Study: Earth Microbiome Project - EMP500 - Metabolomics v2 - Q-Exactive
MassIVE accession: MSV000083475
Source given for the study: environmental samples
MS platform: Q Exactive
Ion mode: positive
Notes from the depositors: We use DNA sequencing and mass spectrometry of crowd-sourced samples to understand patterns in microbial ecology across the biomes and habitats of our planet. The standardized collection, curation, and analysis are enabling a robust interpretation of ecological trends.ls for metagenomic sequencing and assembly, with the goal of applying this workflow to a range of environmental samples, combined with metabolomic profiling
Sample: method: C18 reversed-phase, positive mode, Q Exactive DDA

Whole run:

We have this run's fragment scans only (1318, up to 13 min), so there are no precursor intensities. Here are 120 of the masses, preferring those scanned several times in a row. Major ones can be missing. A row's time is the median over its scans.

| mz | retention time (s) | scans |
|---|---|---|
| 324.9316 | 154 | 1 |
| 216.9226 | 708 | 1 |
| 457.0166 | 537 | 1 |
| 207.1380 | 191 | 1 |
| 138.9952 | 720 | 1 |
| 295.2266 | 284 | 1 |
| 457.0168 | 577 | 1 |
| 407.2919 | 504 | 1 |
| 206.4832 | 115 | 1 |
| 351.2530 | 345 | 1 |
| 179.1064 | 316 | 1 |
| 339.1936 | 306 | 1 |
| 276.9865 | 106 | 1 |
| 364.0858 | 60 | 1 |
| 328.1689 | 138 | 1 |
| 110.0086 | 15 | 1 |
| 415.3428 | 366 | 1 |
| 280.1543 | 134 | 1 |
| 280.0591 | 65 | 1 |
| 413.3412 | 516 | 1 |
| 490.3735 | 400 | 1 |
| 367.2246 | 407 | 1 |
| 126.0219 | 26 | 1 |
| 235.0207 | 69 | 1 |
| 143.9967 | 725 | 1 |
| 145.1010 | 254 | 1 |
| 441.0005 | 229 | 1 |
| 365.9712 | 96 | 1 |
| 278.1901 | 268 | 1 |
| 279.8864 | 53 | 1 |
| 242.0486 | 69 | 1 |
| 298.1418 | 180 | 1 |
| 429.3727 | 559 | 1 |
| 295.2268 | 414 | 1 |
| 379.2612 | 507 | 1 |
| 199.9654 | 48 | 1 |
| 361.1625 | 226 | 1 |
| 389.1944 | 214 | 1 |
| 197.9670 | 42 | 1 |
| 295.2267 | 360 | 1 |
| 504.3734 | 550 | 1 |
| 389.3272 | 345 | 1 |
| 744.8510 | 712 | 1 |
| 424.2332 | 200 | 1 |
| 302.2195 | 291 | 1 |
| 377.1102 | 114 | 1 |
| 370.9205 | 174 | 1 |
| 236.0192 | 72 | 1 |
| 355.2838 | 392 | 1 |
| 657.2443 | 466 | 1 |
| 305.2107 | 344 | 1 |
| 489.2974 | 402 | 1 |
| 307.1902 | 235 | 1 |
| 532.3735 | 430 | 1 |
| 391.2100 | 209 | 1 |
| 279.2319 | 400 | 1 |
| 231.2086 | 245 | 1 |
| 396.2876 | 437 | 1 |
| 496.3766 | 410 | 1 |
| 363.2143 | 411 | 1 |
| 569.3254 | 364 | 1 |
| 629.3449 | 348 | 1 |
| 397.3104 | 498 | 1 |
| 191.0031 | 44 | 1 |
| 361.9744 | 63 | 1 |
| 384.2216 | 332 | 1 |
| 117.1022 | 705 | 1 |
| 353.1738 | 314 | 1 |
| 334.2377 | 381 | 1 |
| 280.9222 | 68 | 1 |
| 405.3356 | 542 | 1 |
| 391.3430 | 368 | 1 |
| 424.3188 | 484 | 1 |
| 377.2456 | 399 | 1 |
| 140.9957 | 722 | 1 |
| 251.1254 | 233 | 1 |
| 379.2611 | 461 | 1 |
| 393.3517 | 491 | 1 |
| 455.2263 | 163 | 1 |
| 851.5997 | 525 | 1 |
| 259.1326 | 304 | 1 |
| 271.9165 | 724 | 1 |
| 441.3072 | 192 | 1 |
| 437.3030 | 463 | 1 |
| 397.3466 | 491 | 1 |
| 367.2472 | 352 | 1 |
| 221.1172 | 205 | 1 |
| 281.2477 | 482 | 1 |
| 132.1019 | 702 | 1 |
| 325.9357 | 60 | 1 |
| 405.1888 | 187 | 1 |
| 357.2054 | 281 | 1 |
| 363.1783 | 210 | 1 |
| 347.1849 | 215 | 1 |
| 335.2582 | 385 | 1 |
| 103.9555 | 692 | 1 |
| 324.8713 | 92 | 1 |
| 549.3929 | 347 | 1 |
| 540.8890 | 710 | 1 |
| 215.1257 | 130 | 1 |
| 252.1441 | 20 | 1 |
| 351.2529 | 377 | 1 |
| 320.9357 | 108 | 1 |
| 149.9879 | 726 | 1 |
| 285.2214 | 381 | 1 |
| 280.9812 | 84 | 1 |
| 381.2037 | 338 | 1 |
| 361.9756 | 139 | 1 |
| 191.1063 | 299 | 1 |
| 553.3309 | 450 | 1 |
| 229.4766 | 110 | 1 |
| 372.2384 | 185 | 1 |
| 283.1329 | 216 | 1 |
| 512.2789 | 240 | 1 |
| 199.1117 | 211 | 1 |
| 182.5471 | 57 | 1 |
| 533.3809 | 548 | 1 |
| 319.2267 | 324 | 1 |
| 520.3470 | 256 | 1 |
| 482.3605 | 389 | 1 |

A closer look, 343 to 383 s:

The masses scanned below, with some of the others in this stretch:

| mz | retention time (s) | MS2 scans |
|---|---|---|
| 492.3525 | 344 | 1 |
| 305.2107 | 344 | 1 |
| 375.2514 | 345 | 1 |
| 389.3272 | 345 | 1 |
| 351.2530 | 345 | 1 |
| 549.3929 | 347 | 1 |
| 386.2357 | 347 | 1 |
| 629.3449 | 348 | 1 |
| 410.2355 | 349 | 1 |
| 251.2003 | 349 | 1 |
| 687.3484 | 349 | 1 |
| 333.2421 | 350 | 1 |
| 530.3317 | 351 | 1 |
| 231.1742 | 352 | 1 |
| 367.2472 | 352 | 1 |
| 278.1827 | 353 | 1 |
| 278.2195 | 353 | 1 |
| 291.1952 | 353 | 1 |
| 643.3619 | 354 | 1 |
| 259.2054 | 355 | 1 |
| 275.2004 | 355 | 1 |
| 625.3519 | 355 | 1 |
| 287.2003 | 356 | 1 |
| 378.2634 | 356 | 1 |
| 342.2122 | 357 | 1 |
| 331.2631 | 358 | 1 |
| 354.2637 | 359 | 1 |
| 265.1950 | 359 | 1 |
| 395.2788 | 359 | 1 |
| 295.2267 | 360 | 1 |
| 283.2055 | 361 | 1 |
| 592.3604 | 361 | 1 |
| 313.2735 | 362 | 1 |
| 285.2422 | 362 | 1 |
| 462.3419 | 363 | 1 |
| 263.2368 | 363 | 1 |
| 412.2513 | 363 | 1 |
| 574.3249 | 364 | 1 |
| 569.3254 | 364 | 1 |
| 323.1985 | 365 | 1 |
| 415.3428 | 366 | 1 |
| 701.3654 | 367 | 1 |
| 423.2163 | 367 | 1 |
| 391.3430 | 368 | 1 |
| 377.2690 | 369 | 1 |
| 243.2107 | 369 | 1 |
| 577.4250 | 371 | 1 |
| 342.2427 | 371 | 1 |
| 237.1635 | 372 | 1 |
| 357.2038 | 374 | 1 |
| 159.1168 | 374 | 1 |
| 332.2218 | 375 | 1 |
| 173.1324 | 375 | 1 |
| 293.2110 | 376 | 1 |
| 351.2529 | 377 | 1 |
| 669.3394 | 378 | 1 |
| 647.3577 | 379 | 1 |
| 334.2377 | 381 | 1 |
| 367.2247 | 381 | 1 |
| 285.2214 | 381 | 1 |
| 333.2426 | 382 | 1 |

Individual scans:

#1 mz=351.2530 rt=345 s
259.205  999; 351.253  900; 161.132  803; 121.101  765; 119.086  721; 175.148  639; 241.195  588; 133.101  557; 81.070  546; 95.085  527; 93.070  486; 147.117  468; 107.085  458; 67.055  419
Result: Tentatively the lipid MG 18:4 (C21H34O4, [M+H]+).
Peak formulas, by exact mass:
- m/z 351.253 C21H35O4+ (precursor)
- m/z 259.205 C18H27O+
- m/z 241.195 C18H25+
- m/z 175.148 C13H19+
- m/z 161.132 C12H17+
- m/z 147.117 C11H15+
- m/z 133.101 C10H13+
- m/z 121.101 C9H13+
- m/z 119.086 C9H11+
- m/z 107.085 C8H11+
- m/z 95.085 C7H11+
- m/z 93.070 C7H9+
- m/z 81.070 C6H9+
- m/z 67.055 C5H7+

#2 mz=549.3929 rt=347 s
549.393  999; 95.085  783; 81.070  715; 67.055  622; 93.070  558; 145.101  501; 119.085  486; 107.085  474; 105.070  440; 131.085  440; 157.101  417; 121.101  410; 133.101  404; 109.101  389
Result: By mass alone: 157.101 C12H13+, 145.101 C11H13+, 133.101 C10H13+, 131.085 C10H11+, 121.101 C9H13+, 119.085 C9H11+, 109.101 C8H13+, 107.085 C8H11+, 105.070 C8H9+, 95.085 C7H11+, 93.070 C7H9+, 81.070 C6H9+, 67.055 C5H7+. Candidate ion formulas, none certain: C36H53O4+, score 0.46; C28H57N2O6S+, score 0.43.

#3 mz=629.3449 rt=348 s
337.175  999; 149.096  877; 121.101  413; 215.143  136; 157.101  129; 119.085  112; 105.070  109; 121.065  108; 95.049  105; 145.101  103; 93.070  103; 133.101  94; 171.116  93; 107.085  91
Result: By mass alone: 171.116 C13H15+, 157.101 C12H13+, 149.096 C10H13O+, 145.101 C11H13+, 133.101 C10H13+, 121.101 C9H13+, 121.065 C8H9O+, 119.085 C9H11+, 107.085 C8H11+, 105.070 C8H9+, 95.049 C6H7O+, 93.070 C7H9+.

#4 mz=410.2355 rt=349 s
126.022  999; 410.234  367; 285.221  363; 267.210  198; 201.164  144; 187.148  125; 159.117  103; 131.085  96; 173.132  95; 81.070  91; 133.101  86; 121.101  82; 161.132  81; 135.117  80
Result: Lipid FA 20:5 amide of taurine (C22H35NO4S, [M+H]+), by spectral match. Compound class: N-acyl amide.
Peak formulas, by exact mass:
- m/z 410.234 C22H36NO4S+ (precursor)
- m/z 285.221 C20H29O+
- m/z 267.210 C20H27+
- m/z 201.164 C15H21+
- m/z 187.148 C14H19+
- m/z 173.132 C13H17+
- m/z 161.132 C12H17+
- m/z 159.117 C12H15+
- m/z 135.117 C10H15+
- m/z 133.101 C10H13+
- m/z 131.085 C10H11+
- m/z 126.022 C2H8NO3S+
- m/z 121.101 C9H13+
- m/z 81.070 C6H9+

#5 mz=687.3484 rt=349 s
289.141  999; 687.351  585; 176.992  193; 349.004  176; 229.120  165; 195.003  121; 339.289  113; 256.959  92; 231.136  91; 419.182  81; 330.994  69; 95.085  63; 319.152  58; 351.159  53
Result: By mass alone: 95.085 C7H11+.

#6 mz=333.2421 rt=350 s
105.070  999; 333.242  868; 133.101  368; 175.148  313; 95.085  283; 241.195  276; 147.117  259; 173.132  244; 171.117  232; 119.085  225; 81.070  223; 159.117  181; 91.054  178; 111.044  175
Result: Appears at about the same time as scan 1, and the two masses fit one molecule, C21H34O4, as [M+H]+ there and [M+H-H2O]+ here. The ion is then C21H33O3+.
Peak formulas, by exact mass:
- m/z 333.242 C21H33O3+ (precursor)
- m/z 241.195 C18H25+
- m/z 175.148 C13H19+
- m/z 173.132 C13H17+
- m/z 171.117 C13H15+
- m/z 159.117 C12H15+
- m/z 147.117 C11H15+
- m/z 133.101 C10H13+
- m/z 119.085 C9H11+
- m/z 111.044 C6H7O2+
- m/z 105.070 C8H9+
- m/z 95.085 C7H11+
- m/z 91.054 C7H7+
- m/z 81.070 C6H9+

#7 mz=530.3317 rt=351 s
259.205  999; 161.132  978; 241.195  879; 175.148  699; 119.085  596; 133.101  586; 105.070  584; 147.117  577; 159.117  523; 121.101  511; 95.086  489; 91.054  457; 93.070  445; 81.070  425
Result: Ion C27H48NO9+, likely [M+NH4]+ of C27H44O9; structure open.
Peak formulas, by exact mass:
- m/z 259.205 C18H27O+
- m/z 241.195 C18H25+
- m/z 175.148 C13H19+
- m/z 161.132 C12H17+
- m/z 159.117 C12H15+
- m/z 147.117 C11H15+
- m/z 133.101 C10H13+
- m/z 121.101 C9H13+
- m/z 119.085 C9H11+
- m/z 105.070 C8H9+
- m/z 95.086 C7H11+
- m/z 93.070 C7H9+
- m/z 91.054 C7H7+
- m/z 81.070 C6H9+

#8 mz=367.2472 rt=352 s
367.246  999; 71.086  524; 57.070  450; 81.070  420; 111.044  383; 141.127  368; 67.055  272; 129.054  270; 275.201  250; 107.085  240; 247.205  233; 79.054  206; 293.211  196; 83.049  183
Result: Ion formula probably C21H35O5+.
Peak formulas, by exact mass:
- m/z 367.246 C21H35O5+ (precursor)
- m/z 293.211 C18H29O3+
- m/z 275.201 C18H27O2+
- m/z 247.205 C17H27O+
- m/z 141.127 C9H17O+
- m/z 129.054 C6H9O3+
- m/z 111.044 C6H7O2+
- m/z 107.085 C8H11+
- m/z 83.049 C5H7O+
- m/z 81.070 C6H9+
- m/z 79.054 C6H7+
- m/z 71.086 C5H11+
- m/z 67.055 C5H7+
- m/z 57.070 C4H9+

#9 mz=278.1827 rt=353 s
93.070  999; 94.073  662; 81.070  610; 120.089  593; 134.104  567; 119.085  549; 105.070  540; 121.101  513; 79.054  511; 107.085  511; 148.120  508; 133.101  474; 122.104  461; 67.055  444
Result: The ion is C17H25O3+. The selected precursor is its M+1 isotope peak.

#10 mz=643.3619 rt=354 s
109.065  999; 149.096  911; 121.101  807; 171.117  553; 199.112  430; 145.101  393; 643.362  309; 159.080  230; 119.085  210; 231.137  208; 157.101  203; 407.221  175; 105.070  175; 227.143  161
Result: Candidate ion formulas, none certain: C40H51O7+, score 0.76. If right, neutral C40H50O7, [M+H]+. Under C40H51O7+: peaks explained: 407.221 C26H31O4+, 231.137 C15H19O2+, 227.143 C16H19O+, 199.112 C14H15O+, 171.117 C13H15+, 159.080 C11H11O+, 157.101 C12H13+, 149.096 C10H13O+, 145.101 C11H13+, 121.101 C9H13+, 119.085 C9H11+, 109.065 C7H9O+, 105.070 C8H9+.

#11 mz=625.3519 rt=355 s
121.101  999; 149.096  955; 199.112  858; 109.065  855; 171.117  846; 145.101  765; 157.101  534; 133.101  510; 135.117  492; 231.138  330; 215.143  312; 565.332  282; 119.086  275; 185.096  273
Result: Ion formula probably C40H49O6+. This ion alone may not settle the call.
Peak formulas, by exact mass:
- m/z 565.332 C38H45O4+
- m/z 231.138 C15H19O2+
- m/z 215.143 C15H19O+
- m/z 199.112 C14H15O+
- m/z 185.096 C13H13O+
- m/z 171.117 C13H15+
- m/z 157.101 C12H13+
- m/z 149.096 C10H13O+
- m/z 145.101 C11H13+
- m/z 135.117 C10H15+
- m/z 133.101 C10H13+
- m/z 121.101 C9H13+
- m/z 119.086 C9H11+
- m/z 109.065 C7H9O+

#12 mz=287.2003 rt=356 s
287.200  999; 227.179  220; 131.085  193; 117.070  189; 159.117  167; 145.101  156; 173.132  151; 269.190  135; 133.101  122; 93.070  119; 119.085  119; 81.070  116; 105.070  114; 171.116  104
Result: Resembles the [M+H-H2O]+ spectrum of FA 20:5;O (m/z 301.2162); the precursor differs by -CH2. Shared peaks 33, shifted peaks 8. That gives C19H27O2+.
Peak formulas, by exact mass:
- m/z 287.200 C19H27O2+ (precursor)
- m/z 269.190 C19H25O+
- m/z 227.179 C17H23+
- m/z 173.132 C13H17+
- m/z 171.116 C13H15+
- m/z 159.117 C12H15+
- m/z 145.101 C11H13+
- m/z 133.101 C10H13+
- m/z 131.085 C10H11+
- m/z 119.085 C9H11+
- m/z 117.070 C9H9+
- m/z 105.070 C8H9+
- m/z 93.070 C7H9+
- m/z 81.070 C6H9+

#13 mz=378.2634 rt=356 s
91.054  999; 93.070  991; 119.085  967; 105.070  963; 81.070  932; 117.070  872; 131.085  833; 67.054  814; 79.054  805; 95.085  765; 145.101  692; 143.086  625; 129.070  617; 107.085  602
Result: The ion is C22H36NO4+.
Peak formulas, by exact mass:
- m/z 145.101 C11H13+
- m/z 143.086 C11H11+
- m/z 131.085 C10H11+
- m/z 129.070 C10H9+
- m/z 119.085 C9H11+
- m/z 117.070 C9H9+
- m/z 107.085 C8H11+
- m/z 105.070 C8H9+
- m/z 95.085 C7H11+
- m/z 93.070 C7H9+
- m/z 91.054 C7H7+
- m/z 81.070 C6H9+
- m/z 79.054 C6H7+
- m/z 67.054 C5H7+

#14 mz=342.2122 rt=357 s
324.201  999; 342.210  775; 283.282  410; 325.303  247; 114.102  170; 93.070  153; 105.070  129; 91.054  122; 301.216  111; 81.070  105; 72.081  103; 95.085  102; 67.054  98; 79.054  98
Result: Ion formula probably C14H32NO8+. This spectrum alone may not be enough to confirm it.
Peak formulas, by exact mass:
- m/z 342.210 C14H32NO8+ (precursor)
- m/z 324.201 C14H30NO7+
- m/z 105.070 C8H9+
- m/z 95.085 C7H11+
- m/z 93.070 C7H9+
- m/z 91.054 C7H7+
- m/z 81.070 C6H9+
- m/z 79.054 C6H7+
- m/z 67.054 C5H7+

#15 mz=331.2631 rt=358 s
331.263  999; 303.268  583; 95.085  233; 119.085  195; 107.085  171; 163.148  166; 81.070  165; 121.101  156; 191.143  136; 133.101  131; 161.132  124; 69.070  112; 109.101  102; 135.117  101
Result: The ion is C22H35O2+.
Peak formulas, by exact mass:
- m/z 331.263 C22H35O2+ (precursor)
- m/z 303.268 C21H35O+
- m/z 191.143 C13H19O+
- m/z 163.148 C12H19+
- m/z 161.132 C12H17+
- m/z 135.117 C10H15+
- m/z 133.101 C10H13+
- m/z 121.101 C9H13+
- m/z 119.085 C9H11+
- m/z 109.101 C8H13+
- m/z 107.085 C8H11+
- m/z 95.085 C7H11+
- m/z 81.070 C6H9+
- m/z 69.070 C5H9+

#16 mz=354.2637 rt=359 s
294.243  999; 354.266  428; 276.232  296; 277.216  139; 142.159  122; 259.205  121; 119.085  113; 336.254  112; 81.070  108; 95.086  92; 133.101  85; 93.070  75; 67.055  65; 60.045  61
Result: The ion is C20H36NO4+.
Peak formulas, by exact mass:
- m/z 354.266 C20H36NO4+ (precursor)
- m/z 336.254 C20H34NO3+
- m/z 294.243 C18H32NO2+
- m/z 277.216 C18H29O2+
- m/z 276.232 C18H30NO+
- m/z 259.205 C18H27O+
- m/z 142.159 C9H20N+
- m/z 133.101 C10H13+
- m/z 119.085 C9H11+
- m/z 95.086 C7H11+
- m/z 93.070 C7H9+
- m/z 81.070 C6H9+
- m/z 67.055 C5H7+
- m/z 60.045 C2H6NO+

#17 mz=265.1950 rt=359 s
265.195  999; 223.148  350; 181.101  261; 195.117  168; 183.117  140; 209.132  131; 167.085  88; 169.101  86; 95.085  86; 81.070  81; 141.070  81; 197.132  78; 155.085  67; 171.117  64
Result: The ion is C20H25+.
Peak formulas, by exact mass:
- m/z 265.195 C20H25+ (precursor)
- m/z 223.148 C17H19+
- m/z 209.132 C16H17+
- m/z 197.132 C15H17+
- m/z 195.117 C15H15+
- m/z 183.117 C14H15+
- m/z 181.101 C14H13+
- m/z 171.117 C13H15+
- m/z 169.101 C13H13+
- m/z 167.085 C13H11+
- m/z 155.085 C12H11+
- m/z 141.070 C11H9+
- m/z 95.085 C7H11+
- m/z 81.070 C6H9+

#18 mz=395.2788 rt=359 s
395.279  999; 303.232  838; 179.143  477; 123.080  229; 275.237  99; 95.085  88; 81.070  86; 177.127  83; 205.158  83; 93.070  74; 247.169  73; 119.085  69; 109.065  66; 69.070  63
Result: Ion C23H39O5+, likely [M+H]+ of C23H38O5; structure open.
Peak formulas, by exact mass:
- m/z 395.279 C23H39O5+ (precursor)
- m/z 303.232 C20H31O2+
- m/z 275.237 C19H31O+
- m/z 247.169 C16H23O2+
- m/z 205.158 C14H21O+
- m/z 179.143 C12H19O+
- m/z 177.127 C12H17O+
- m/z 123.080 C8H11O+
- m/z 119.085 C9H11+
- m/z 109.065 C7H9O+
- m/z 95.085 C7H11+
- m/z 93.070 C7H9+
- m/z 81.070 C6H9+
- m/z 69.070 C5H9+
Chance of each structure for C23H38O5 [M+H]+:
- CCCCCc1oc(C=CCCCCCCC(=O)OCC(O)CO)c(C)c1C (in silico) 0.12
- something else 0.88

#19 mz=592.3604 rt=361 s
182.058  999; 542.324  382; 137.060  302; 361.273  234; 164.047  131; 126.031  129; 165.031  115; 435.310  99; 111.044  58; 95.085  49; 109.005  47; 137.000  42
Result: Candidate ion formulas, none certain: C29H55NO9P+, score 0.86. If right, neutral C29H54NO9P, [M+H]+. Under C29H55NO9P+: assigned ions: 542.324 C28H49NO7P+, 435.310 C26H43O5+, 361.273 C23H37O3+, 182.058 C5H13NO4P+, 165.031 C5H10O4P+, 164.047 C5H11NO3P+, 137.060 C8H9O2+, 137.000 C3H6O4P+, 126.031 C2H9NO3P+, 111.044 C6H7O2+, 109.005 C2H6O3P+, 95.085 C7H11+.

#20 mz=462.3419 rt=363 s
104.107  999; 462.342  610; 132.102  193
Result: [M+H]+ of C24H47NO7; a weak lead is LDGCC 14:0, CCCCCCCCCCCCCC(=O)OCC(O)COC(OCC[N+](C)(C)C)C(=O)[O-] or something close to it.
Peak formulas, by exact mass:
- m/z 462.342 C24H48NO7+ (precursor)
- m/z 132.102 C6H14NO2+
- m/z 104.107 C5H14NO+

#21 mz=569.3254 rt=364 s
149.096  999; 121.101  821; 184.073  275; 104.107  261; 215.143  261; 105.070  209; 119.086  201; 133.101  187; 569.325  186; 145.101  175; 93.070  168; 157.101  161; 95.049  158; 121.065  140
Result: By mass alone: 157.101 C12H13+, 149.096 C10H13O+, 145.101 C11H13+, 133.101 C10H13+, 121.101 C9H13+, 121.065 C8H9O+, 119.086 C9H11+, 105.070 C8H9+, 104.107 C5H14NO+, 95.049 C6H7O+, 93.070 C7H9+.

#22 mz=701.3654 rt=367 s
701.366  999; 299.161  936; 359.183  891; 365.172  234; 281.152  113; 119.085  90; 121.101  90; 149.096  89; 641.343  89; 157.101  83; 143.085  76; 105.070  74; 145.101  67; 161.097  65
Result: By mass alone: 157.101 C12H13+, 145.101 C11H13+, 143.085 C11H11+, 121.101 C9H13+, 119.085 C9H11+, 105.070 C8H9+. Candidate ion formulas, none certain: C41H48F3N4O3+, score 0.44; C40H54NaO9+, score 0.22.

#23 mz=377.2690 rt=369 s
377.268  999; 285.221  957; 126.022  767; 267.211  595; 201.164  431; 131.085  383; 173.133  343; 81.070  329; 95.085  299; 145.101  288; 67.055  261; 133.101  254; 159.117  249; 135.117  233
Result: Likely the lipid MG 20:5 (C23H36O4, [M+H]+).
Peak formulas, by exact mass:
- m/z 377.268 C23H37O4+ (precursor)
- m/z 285.221 C20H29O+
- m/z 267.211 C20H27+
- m/z 201.164 C15H21+
- m/z 173.133 C13H17+
- m/z 159.117 C12H15+
- m/z 145.101 C11H13+
- m/z 135.117 C10H15+
- m/z 133.101 C10H13+
- m/z 131.085 C10H11+
- m/z 95.085 C7H11+
- m/z 81.070 C6H9+
- m/z 67.055 C5H7+

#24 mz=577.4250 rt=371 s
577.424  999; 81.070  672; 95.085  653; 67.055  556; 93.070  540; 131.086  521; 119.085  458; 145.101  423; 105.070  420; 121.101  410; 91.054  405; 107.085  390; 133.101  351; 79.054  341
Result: Ion formula probably C38H57O4+.
Peak formulas, by exact mass:
- m/z 577.424 C38H57O4+ (precursor)
- m/z 145.101 C11H13+
- m/z 133.101 C10H13+
- m/z 131.086 C10H11+
- m/z 121.101 C9H13+
- m/z 119.085 C9H11+
- m/z 107.085 C8H11+
- m/z 105.070 C8H9+
- m/z 95.085 C7H11+
- m/z 93.070 C7H9+
- m/z 91.054 C7H7+
- m/z 81.070 C6H9+
- m/z 79.054 C6H7+
- m/z 67.055 C5H7+

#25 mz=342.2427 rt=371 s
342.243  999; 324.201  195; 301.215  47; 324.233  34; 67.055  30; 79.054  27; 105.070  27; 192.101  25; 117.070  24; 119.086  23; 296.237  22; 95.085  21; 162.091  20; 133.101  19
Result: The ion is C22H32NO2+.
Peak formulas, by exact mass:
- m/z 342.243 C22H32NO2+ (precursor)
- m/z 324.233 C22H30NO+
- m/z 296.237 C21H30N+
- m/z 192.101 C11H14NO2+
- m/z 162.091 C10H12NO+
- m/z 133.101 C10H13+
- m/z 119.086 C9H11+
- m/z 117.070 C9H9+
- m/z 105.070 C8H9+
- m/z 95.085 C7H11+
- m/z 79.054 C6H7+
- m/z 67.055 C5H7+

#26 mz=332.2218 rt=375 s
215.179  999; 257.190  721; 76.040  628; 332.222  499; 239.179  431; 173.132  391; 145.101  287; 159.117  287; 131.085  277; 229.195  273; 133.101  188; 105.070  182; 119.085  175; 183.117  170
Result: Tentatively the lipid FA 18:4;O amide of glycine (C20H31NO4, [M+H-H2O]+).
Peak formulas, by exact mass:
- m/z 332.222 C20H30NO3+ (precursor)
- m/z 257.190 C18H25O+
- m/z 239.179 C18H23+
- m/z 229.195 C17H25+
- m/z 215.179 C16H23+
- m/z 183.117 C14H15+
- m/z 173.132 C13H17+
- m/z 159.117 C12H15+
- m/z 145.101 C11H13+
- m/z 133.101 C10H13+
- m/z 131.085 C10H11+
- m/z 119.085 C9H11+
- m/z 105.070 C8H9+
- m/z 76.040 C2H6NO2+

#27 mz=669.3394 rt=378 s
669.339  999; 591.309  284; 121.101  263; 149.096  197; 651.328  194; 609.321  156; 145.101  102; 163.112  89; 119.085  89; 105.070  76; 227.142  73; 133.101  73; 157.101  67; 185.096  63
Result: Neutral losses: H2O to 651.328. Candidate ion formulas, none certain: C39H48F3O6+, score 0.53; C39H50NaO8+, score 0.35. If right, neutral C39H47F3O6, [M+H]+. Under C39H48F3O6+: fragment formulas: 651.328 C39H46F3O5+, 609.321 C37H44F3O4+, 591.309 C37H42F3O3+, 227.142 C16H19O+, 149.096 C10H13O+, 145.101 C11H13+, 133.101 C10H13+, 121.101 C9H13+, 119.085 C9H11+, 105.070 C8H9+.

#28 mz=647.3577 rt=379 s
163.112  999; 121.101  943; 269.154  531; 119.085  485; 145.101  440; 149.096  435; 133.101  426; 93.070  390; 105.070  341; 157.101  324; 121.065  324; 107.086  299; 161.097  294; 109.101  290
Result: Candidate ion formulas, none certain: C39H51O8+, score 0.72; C32H56O11P+, score 0.25. If right, neutral C39H50O8, [M+H]+. Under C39H51O8+: peaks explained: 269.154 C18H21O2+, 163.112 C11H15O+, 161.097 C11H13O+, 157.101 C12H13+, 149.096 C10H13O+, 145.101 C11H13+, 133.101 C10H13+, 121.101 C9H13+, 121.065 C8H9O+, 119.085 C9H11+, 109.101 C8H13+, 107.086 C8H11+, 105.070 C8H9+, 93.070 C7H9+. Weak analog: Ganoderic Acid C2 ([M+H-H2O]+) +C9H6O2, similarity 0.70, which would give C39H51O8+.

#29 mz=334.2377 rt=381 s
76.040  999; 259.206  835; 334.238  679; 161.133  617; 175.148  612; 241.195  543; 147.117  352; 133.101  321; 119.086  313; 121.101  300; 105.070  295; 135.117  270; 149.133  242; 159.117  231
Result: Tentatively the lipid FA 18:4 amide of glycine (C20H31NO3, [M+H]+).
Peak formulas, by exact mass:
- m/z 334.238 C20H32NO3+ (precursor)
- m/z 259.206 C18H27O+
- m/z 241.195 C18H25+
- m/z 175.148 C13H19+
- m/z 161.133 C12H17+
- m/z 159.117 C12H15+
- m/z 149.133 C11H17+
- m/z 147.117 C11H15+
- m/z 135.117 C10H15+
- m/z 133.101 C10H13+
- m/z 121.101 C9H13+
- m/z 119.086 C9H11+
- m/z 105.070 C8H9+
- m/z 76.040 C2H6NO2+

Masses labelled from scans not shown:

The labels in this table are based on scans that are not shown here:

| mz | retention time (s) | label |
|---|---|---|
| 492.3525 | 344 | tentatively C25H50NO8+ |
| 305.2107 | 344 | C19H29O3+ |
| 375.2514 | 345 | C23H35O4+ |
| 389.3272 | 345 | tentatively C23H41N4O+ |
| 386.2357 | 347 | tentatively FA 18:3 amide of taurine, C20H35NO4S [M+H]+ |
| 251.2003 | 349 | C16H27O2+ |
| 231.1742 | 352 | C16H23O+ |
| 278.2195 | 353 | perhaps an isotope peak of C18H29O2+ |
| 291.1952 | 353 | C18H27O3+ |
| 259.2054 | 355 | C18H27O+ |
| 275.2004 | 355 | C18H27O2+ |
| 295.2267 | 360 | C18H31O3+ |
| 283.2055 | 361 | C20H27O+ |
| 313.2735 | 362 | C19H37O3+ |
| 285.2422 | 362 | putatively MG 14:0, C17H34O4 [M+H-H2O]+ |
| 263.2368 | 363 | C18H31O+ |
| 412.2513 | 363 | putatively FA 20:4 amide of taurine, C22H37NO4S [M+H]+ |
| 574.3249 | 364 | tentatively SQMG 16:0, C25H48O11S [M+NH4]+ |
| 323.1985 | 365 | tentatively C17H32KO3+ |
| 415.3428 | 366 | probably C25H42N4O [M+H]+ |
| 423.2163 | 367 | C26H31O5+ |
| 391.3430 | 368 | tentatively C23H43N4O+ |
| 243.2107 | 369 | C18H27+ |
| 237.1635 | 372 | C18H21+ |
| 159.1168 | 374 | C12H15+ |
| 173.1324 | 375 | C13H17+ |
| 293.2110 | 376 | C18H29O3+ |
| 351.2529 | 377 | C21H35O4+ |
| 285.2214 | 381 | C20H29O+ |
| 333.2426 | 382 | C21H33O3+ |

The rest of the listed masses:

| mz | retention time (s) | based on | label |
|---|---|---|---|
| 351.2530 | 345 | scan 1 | tentatively MG 18:4, C21H34O4 [M+H]+ |
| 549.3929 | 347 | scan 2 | no label |
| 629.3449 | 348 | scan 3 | no label |
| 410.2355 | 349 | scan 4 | putatively FA 20:5 amide of taurine, C22H35NO4S [M+H]+ |
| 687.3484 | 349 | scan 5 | no label |
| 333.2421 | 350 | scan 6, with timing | probably [M+H-H2O]+ of the molecule that gives 351.2530 (tentatively MG 18:4) |
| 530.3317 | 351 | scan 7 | probably C27H44O9 [M+NH4]+ |
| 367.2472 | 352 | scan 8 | tentatively C21H35O5+ |
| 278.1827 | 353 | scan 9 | perhaps an isotope peak of C17H25O3+ |
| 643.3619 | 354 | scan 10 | no label |
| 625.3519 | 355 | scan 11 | tentatively C40H49O6+ |
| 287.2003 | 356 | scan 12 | C19H27O2+ |
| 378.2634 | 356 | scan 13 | C22H36NO4+ |
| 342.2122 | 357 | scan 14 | tentatively C14H32NO8+ |
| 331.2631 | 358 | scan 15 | C22H35O2+ |
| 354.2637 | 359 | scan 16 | C20H36NO4+ |
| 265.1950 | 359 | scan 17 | C20H25+ |
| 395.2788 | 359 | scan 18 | probably C23H38O5 [M+H]+ |
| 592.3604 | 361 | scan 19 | no label |
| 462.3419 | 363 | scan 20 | tentatively LDGCC 14:0 or an isomer, C24H47NO7 [M+H]+ |
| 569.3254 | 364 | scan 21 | no label |
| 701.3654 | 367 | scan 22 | no label |
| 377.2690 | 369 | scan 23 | likely MG 20:5, C23H36O4 [M+H]+ |
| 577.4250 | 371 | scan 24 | tentatively C38H57O4+ |
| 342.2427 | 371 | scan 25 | C22H32NO2+ |
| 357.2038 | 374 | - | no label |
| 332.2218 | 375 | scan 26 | tentatively FA 18:4;O amide of glycine, C20H31NO4 [M+H-H2O]+ |
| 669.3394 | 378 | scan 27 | no label |
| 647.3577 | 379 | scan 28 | no label |
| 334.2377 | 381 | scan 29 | tentatively FA 18:4 amide of glycine, C20H31NO3 [M+H]+ |
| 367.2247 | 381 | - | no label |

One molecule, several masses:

- At 345 s, 2 masses probably come from one molecule, tentatively MG 18:4 (C21H34O4): 351.2530 [M+H]+ and 333.2421 [M+H-H2O]+.